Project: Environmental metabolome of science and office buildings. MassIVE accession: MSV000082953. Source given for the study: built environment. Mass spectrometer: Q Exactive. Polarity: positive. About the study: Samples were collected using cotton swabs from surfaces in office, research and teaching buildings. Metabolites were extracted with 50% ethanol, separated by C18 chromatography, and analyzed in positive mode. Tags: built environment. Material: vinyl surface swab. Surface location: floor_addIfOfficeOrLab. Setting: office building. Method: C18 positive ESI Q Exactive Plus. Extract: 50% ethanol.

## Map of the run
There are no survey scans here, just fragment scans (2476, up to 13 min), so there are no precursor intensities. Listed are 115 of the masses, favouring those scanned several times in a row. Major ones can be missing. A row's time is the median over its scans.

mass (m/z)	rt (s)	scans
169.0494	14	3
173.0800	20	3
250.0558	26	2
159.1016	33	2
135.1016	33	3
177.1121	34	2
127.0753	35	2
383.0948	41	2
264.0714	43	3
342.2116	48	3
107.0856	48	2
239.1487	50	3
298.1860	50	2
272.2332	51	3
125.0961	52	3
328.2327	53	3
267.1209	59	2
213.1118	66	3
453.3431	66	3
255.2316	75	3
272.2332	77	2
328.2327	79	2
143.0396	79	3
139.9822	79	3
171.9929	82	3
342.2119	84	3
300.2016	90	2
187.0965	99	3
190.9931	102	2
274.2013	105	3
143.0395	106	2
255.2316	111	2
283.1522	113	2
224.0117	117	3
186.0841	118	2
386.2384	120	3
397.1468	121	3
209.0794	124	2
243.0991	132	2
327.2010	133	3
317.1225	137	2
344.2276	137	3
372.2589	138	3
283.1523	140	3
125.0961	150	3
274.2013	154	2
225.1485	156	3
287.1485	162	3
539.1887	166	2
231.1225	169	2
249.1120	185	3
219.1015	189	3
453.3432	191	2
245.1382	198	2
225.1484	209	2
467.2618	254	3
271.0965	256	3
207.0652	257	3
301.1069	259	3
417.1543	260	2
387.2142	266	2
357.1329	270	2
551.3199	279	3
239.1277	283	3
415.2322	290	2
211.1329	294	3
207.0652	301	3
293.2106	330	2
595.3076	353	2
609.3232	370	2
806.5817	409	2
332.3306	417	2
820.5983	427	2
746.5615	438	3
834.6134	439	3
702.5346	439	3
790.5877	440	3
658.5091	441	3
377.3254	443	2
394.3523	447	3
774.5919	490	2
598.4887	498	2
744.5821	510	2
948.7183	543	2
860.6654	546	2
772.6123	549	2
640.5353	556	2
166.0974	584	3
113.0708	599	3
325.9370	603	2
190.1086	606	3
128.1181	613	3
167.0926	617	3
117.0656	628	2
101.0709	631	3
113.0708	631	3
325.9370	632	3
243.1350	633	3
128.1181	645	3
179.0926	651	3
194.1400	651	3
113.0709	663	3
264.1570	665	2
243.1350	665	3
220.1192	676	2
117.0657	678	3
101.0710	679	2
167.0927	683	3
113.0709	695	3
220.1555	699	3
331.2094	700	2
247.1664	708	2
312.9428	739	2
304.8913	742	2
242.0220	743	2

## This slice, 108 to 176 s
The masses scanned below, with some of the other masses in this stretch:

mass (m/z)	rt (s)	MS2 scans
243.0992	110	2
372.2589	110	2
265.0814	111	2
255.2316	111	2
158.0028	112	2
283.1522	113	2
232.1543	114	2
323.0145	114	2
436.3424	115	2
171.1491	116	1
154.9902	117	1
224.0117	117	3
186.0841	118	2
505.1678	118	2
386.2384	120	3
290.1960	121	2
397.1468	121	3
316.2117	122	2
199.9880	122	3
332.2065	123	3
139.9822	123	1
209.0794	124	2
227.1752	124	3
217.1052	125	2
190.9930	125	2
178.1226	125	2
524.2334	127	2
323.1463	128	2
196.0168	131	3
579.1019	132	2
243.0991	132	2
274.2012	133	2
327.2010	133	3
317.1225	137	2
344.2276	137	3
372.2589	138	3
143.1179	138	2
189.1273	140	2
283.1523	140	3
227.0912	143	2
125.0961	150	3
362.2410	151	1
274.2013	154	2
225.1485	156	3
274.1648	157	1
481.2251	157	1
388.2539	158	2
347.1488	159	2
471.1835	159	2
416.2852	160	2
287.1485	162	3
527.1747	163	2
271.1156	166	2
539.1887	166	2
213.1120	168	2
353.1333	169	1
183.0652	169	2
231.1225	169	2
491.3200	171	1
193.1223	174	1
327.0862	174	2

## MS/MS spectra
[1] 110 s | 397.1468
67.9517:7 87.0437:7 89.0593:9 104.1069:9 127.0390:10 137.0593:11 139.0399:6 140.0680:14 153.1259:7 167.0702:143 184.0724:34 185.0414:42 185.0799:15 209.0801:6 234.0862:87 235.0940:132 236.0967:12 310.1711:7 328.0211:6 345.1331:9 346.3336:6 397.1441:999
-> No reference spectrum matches. No formula scored well. Neutral losses: C6H10O5 to 235.0940. By mass alone: 167.0702 C9H11O3+, 127.0390 C6H7O3+, 104.1069 C5H14NO+, 89.0593 C4H9O2+.

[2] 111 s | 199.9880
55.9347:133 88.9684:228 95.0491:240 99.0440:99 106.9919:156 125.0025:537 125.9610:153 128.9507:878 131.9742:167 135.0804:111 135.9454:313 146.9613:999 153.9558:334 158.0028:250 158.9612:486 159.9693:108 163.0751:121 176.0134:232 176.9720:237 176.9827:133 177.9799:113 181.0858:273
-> Likely iron adduct ion: FeC5H8N2O3+. Estimated probability 0.95.

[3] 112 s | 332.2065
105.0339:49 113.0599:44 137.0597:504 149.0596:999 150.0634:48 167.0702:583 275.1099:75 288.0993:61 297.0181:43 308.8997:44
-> C16H30NO6+; most likely C16H26O6 as [M+NH4]+. No structure assigned. A better scan would help confirm this. Estimated probability 0.72.
Assigned peaks: 105.0339 C7H5O+ | 113.0599 C6H9O2+ | 137.0597 C8H9O2+ | 149.0596 C9H9O2+ | 167.0702 C9H11O3+

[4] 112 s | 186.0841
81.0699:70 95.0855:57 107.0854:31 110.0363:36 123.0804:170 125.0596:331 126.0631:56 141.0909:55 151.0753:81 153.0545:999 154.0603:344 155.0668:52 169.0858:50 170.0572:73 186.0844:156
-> C9H13O4+; most likely C9H12O4 as [M+H]+. No structure assigned. What was isolated is the M+1 isotope of that ion. Estimated probability 0.92.

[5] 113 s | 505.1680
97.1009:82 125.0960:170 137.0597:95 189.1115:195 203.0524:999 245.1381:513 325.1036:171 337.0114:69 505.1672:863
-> [M+Na]+ of C23H30O11; a weak lead is Hovetrichoside A, COc1cc(C(CO)C(OC2OC(CO)C(O)C(O)C2O)c2ccc(O)c(OC)c2)ccc1O or something close to it. Estimated probability 0.58.
Assigned peaks: 97.1009 C7H13+ | 125.0960 C8H13O+ | 137.0597 C8H9O2+ | 189.1115 C9H17O4+ | 203.0524 C6H12NaO6+ | 245.1381 C12H21O5+ | 325.1036 C17H18NaO5+ | 505.1672 precursor

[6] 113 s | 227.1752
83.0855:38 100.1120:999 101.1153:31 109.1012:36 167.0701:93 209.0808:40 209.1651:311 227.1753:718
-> Tentatively 1,8-diazacyclotetradecane-2,7-dione, O=C1CCCCC(=O)NCCCCCCN1 (C12H22N2O2, [M+H]+). Estimated probability 0.62.
Assigned peaks: 100.1120 C6H14N+ | 209.1651 C12H21N2O+ loss of H2O | 227.1753 precursor
Chance of each structure for C12H22N2O2 [M+H]+: 62% 1,8-diazacyclotetradecane-2,7-dione, O=C1CCCCC(=O)NCCCCCCN1 | 38% something else

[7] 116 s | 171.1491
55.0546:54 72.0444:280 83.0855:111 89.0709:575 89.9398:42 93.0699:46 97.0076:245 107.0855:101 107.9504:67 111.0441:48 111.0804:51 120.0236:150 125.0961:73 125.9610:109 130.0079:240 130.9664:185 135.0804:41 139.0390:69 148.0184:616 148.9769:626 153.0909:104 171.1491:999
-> The ion is C9H19N2O+. A better scan would help confirm this.

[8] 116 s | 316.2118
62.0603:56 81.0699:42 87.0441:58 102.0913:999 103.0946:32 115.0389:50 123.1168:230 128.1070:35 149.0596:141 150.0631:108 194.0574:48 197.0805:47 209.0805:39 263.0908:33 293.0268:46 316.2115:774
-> C16H30NO5+; most likely C16H29NO5 as [M+H]+. No structure assigned. Estimated probability 0.87.
Assigned peaks: 62.0603 C2H8NO+ | 81.0699 C6H9+ | 87.0441 C4H7O2+ | 102.0913 C5H12NO+ | 115.0389 C5H7O3+ | 123.1168 C9H15+ | 149.0596 C9H9O2+ | 316.2115 precursor
Chance of each structure for C16H29NO5 [M+H]+: 11% COC(=O)CCC(=O)OCCN1C(C)(C)CC(O)CC1(C)C | 3% CC1(C)CC(OC(=O)CCCC(=O)O)CC(C)(C)N1CCO (in silico) | 3% COC(=O)CCC(=O)OC1CC(C)(C)N(CCO)C(C)(C)C1 (in silico) | 83% something else

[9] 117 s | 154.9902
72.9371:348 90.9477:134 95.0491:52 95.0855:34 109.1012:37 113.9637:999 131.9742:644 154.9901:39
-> Likely inorganic or metal-containing ion. Estimated probability 0.80.

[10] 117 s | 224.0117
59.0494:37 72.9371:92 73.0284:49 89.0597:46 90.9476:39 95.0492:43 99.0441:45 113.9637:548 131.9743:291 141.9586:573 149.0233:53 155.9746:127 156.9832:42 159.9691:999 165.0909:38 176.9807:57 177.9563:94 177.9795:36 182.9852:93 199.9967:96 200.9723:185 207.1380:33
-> Likely iron adduct ion: FeC7H10N3O2+. Estimated probability 0.86.

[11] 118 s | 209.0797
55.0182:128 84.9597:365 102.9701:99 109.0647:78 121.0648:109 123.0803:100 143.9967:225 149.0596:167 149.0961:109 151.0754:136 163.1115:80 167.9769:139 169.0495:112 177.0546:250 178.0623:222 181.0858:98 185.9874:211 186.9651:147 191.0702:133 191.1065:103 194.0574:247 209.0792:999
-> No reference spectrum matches. No formula scored well. Neutral losses: H2O to 191.0702, CH4O to 177.0546, C2H4O2 to 149.0596, C3H2O3 to 123.0803. By mass alone: 169.0495 C8H9O4+, 151.0754 C9H11O2+, 149.0961 C10H13O+, 123.0803 C8H11O+, 121.0648 C8H9O+, 109.0647 C7H9O+, 55.0182 C3H3O+.

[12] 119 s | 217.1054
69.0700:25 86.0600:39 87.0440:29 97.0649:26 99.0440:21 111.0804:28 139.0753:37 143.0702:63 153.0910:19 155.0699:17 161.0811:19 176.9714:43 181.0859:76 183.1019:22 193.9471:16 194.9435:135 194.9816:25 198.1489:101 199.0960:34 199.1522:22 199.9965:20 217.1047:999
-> Best ion formula, uncertain: C9H14N4NaO+. A better scan would help confirm this.

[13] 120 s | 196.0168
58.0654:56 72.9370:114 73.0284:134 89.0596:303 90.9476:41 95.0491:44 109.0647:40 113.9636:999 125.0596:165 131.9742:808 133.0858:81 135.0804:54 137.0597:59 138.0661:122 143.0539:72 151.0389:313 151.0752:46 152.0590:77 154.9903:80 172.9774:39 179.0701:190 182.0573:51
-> Likely iron adduct ion: FeC6H10N3O+. Estimated probability 0.52.

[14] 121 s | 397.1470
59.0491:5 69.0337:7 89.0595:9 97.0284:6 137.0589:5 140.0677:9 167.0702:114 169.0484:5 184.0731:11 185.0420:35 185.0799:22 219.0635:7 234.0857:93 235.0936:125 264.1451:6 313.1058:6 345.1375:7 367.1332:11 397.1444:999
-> [M+Na]+ of C17H26O9; a weak lead is Dihydrosyringin, COc1cc(CCCO)cc(OC)c1OC1OC(CO)C(O)C(O)C1O or something close to it. Estimated probability 0.51.
Assigned peaks: 59.0491 C3H7O+ | 69.0337 C4H5O+ | 89.0595 C4H9O2+ | 97.0284 C5H5O2+ | 137.0589 C8H9O2+ | 167.0702 C9H11O3+ | 185.0420 C6H10NaO5+ | 185.0799 C9H13O4+ | 219.0635 C10H12NaO4+ | 234.0857 C11H15NaO4+• | 235.0936 C11H16NaO4+ | 397.1444 precursor
Chance of each structure for C17H26O9 [M+Na]+: 41% Dihydrosyringin, COc1cc(CCCO)cc(OC)c1OC1OC(CO)C(O)C(O)C1O | 59% something else

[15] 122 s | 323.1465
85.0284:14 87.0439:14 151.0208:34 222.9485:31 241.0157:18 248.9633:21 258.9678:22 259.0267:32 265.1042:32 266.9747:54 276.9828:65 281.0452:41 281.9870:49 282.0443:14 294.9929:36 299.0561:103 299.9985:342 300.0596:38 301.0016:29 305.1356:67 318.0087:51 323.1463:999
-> Best ion formula, uncertain: C15H24NaO6+. A better scan would help confirm this.

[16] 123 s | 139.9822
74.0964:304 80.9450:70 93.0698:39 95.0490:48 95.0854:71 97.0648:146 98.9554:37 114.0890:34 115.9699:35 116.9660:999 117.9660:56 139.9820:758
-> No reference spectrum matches. No formula scored well.

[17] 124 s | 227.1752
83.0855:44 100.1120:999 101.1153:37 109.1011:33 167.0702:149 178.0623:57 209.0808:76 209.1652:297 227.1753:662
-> Tentatively 1,8-diazacyclotetradecane-2,7-dione, O=C1CCCCC(=O)NCCCCCCN1 (C12H22N2O2, [M+H]+). Estimated probability 0.60.
Assigned peaks: 83.0855 C6H11+ | 100.1120 C6H14N+ | 209.1652 C12H21N2O+ loss of H2O | 227.1753 precursor
Chance of each structure for C12H22N2O2 [M+H]+: 60% 1,8-diazacyclotetradecane-2,7-dione, O=C1CCCCC(=O)NCCCCCCN1 | 40% something else

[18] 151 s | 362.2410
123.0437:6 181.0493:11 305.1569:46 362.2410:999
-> Best ion formula, uncertain: C18H33N3NaO3+. This ion alone may not settle the call.

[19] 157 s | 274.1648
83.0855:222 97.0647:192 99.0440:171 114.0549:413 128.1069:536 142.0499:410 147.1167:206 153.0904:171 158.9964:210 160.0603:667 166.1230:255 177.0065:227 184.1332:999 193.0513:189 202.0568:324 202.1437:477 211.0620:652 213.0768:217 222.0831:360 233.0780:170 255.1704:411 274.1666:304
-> Best ion formula, uncertain: C13H24NO5+. Estimated probability 0.84.
Assigned peaks: 83.0855 C6H11+ | 97.0647 C6H9O+ | 99.0440 C5H7O2+ | 114.0549 C5H8NO2+ | 128.1069 C7H14NO+ | 142.0499 C6H8NO3+ | 147.1167 C11H15+ | 153.0904 C9H13O2+ | 160.0603 C6H10NO4+ | 166.1230 C10H16NO+ | 184.1332 C10H18NO2+ loss of C3H6O3 | 202.1437 C10H20NO3+ loss of C3H4O2 | 274.1666 precursor

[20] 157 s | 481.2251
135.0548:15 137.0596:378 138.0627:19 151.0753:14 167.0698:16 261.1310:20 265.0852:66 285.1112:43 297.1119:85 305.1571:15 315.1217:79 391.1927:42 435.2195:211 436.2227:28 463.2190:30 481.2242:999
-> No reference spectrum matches. No formula scored well. Neutral losses: CH2O2 to 435.2195. By mass alone: 137.0596 C8H9O2+.

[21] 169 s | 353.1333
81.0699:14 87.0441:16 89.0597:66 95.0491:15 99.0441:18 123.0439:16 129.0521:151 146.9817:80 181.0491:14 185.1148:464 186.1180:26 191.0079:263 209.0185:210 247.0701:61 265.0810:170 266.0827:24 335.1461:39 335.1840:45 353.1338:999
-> [M+Na]+ of C12H27O8P; a weak lead is CCCCOCCOCCOCCOCCOP(=O)(O)O or something close to it. Estimated probability 0.50.
Assigned peaks: 89.0597 C4H9O2+ | 129.0521 C4H10NaO3+ | 146.9817 C2H5NaO4P+ | 185.1148 C8H18NaO3+ | 191.0079 C4H9NaO5P+ | 209.0185 C4H11NaO6P+ | 247.0701 C8H17NaO5P+ | 265.0810 C8H19NaO6P+ loss of C4H8O2 | 353.1338 precursor

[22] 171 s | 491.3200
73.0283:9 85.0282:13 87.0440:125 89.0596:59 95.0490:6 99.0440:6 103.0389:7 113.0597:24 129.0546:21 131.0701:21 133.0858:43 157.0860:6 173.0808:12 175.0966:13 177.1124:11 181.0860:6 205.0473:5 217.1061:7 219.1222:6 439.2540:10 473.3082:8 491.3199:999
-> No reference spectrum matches. Candidate ion formulas, none certain: C25H47O9+ 0.62; C24H44N4NaO5+ 0.12. The first would be C25H46O9 as [M+H]+. Under C25H47O9+: fragment formulas: 219.1222 C10H19O5+, 217.1061 C10H17O5+, 181.0860 C10H13O3+, 177.1124 C8H17O4+, 175.0966 C8H15O4+, 173.0808 C8H13O4+, 157.0860 C8H13O3+, 133.0858 C6H13O3+, 131.0701 C6H11O3+, 129.0546 C6H9O3+, 113.0597 C6H9O2+, 103.0389 C4H7O3+, 99.0440 C5H7O2+, 95.0490 C6H7O+, 89.0596 C4H9O2+, 87.0440 C4H7O2+, 85.0282 C4H5O2+, 73.0283 C3H5O2+.

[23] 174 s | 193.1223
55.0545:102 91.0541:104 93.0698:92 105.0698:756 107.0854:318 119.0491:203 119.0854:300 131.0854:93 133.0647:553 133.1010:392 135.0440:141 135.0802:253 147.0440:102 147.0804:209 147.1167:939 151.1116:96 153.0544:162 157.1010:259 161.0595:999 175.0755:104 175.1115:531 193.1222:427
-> The ion is C12H17O2+. Estimated probability 0.99.
Assigned peaks: 55.0545 C4H7+ | 91.0541 C7H7+ | 93.0698 C7H9+ | 105.0698 C8H9+ loss of C4H8O2 | 107.0854 C8H11+ loss of C4H6O2 | 119.0491 C8H7O+ loss of C4H10O | 119.0854 C9H11+ loss of C3H6O2 | 131.0854 C10H11+ loss of C2H6O2 | 133.0647 C9H9O+ loss of C3H8O | 133.1010 C10H13+ loss of C2H4O2 | 135.0440 C8H7O2+ loss of C4H10 | 135.0802 C9H11O+ loss of C3H6O | 147.0804 C10H11O+ loss of C2H6O | 147.1167 C11H15+ loss of CH2O2 | 151.1116 C10H15O+ loss of C2H2O | 157.1010 C12H13+ loss of 2 H2O | 175.1115 C12H15O+ loss of H2O | 193.1222 precursor
Chance of each structure for C12H16O2 [M+H]+: 11% Senkyunolide A, CCCCC1OC(=O)C2=C1CCC=C2 | 89% something else

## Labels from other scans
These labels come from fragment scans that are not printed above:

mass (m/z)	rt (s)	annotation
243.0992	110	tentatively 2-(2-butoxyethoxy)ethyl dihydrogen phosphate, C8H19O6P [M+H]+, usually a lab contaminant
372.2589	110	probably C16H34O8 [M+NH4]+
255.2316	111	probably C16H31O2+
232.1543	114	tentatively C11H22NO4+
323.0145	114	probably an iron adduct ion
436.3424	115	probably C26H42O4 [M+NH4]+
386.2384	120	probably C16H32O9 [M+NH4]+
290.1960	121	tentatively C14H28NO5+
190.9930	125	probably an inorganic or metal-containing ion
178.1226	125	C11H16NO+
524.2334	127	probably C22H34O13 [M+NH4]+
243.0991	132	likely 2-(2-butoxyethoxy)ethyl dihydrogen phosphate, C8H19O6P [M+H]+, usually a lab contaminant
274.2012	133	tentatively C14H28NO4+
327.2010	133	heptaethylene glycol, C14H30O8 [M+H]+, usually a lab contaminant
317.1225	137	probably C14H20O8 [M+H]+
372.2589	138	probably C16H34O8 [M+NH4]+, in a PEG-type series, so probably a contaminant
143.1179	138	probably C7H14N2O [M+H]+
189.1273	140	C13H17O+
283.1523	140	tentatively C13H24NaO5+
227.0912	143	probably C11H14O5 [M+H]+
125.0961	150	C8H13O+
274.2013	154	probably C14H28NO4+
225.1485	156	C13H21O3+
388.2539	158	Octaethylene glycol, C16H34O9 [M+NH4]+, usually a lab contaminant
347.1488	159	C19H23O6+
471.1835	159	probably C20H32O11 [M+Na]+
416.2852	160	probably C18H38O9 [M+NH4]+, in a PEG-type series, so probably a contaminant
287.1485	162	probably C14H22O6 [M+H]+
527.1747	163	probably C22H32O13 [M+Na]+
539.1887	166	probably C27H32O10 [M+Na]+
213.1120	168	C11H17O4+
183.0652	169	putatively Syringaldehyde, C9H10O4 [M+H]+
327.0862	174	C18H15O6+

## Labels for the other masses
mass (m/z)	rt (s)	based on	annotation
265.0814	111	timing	probably [M+Na]+ of the molecule that gives 243.0992 (tentatively 2-(2-butoxyethoxy)ethyl dihydrogen phosphate), usually a lab contaminant
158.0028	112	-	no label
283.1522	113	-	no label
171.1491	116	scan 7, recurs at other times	probably C9H19N2O+ (perhaps background, or a peak's tail)
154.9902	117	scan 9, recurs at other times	probably an inorganic or metal-containing ion (perhaps background, or a peak's tail)
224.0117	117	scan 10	probably an iron adduct ion
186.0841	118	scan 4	perhaps an isotope peak of C9H13O4+
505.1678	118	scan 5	tentatively Hovetrichoside A or an isomer, C23H30O11 [M+Na]+
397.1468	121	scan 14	tentatively Dihydrosyringin or an isomer, C17H26O9 [M+Na]+
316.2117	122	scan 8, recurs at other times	probably C16H29NO5 [M+H]+ (perhaps background, or a peak's tail)
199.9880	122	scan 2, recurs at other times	probably an iron adduct ion (perhaps background, or a peak's tail)
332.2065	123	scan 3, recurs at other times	probably C16H26O6 [M+NH4]+ (perhaps background, or a peak's tail)
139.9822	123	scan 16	no label
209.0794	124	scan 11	no label
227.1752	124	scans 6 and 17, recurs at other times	tentatively 1,8-diazacyclotetradecane-2,7-dione, C12H22N2O2 [M+H]+, usually a lab contaminant (perhaps background, or a peak's tail)
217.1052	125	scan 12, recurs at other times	tentatively C9H14N4NaO+ (perhaps background, or a peak's tail)
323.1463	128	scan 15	tentatively C15H24NaO6+
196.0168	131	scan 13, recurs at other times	probably an iron adduct ion (perhaps background, or a peak's tail)
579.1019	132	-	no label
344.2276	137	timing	probably [M+NH4]+ of the molecule that gives 327.2010 (heptaethylene glycol), usually a lab contaminant
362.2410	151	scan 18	tentatively C18H33N3NaO3+
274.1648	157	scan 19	tentatively C13H24NO5+
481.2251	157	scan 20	no label
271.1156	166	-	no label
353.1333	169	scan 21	tentatively CCCCOCCOCCOCCOCCOP(=O)(O)O or an isomer, C12H27O8P [M+Na]+, usually a lab contaminant
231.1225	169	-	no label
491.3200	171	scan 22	no label
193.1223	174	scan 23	C12H17O2+

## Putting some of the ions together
- At 110 s, 2 masses probably come from one molecule, tentatively 2-(2-butoxyethoxy)ethyl dihydrogen phosphate (C8H19O6P), usually a lab contaminant: 243.0992 [M+H]+ and 265.0814 [M+Na]+.
- At 133 s, 2 masses probably come from one molecule, heptaethylene glycol (C14H30O8), usually a lab contaminant: 327.2010 [M+H]+ and 344.2276 [M+NH4]+.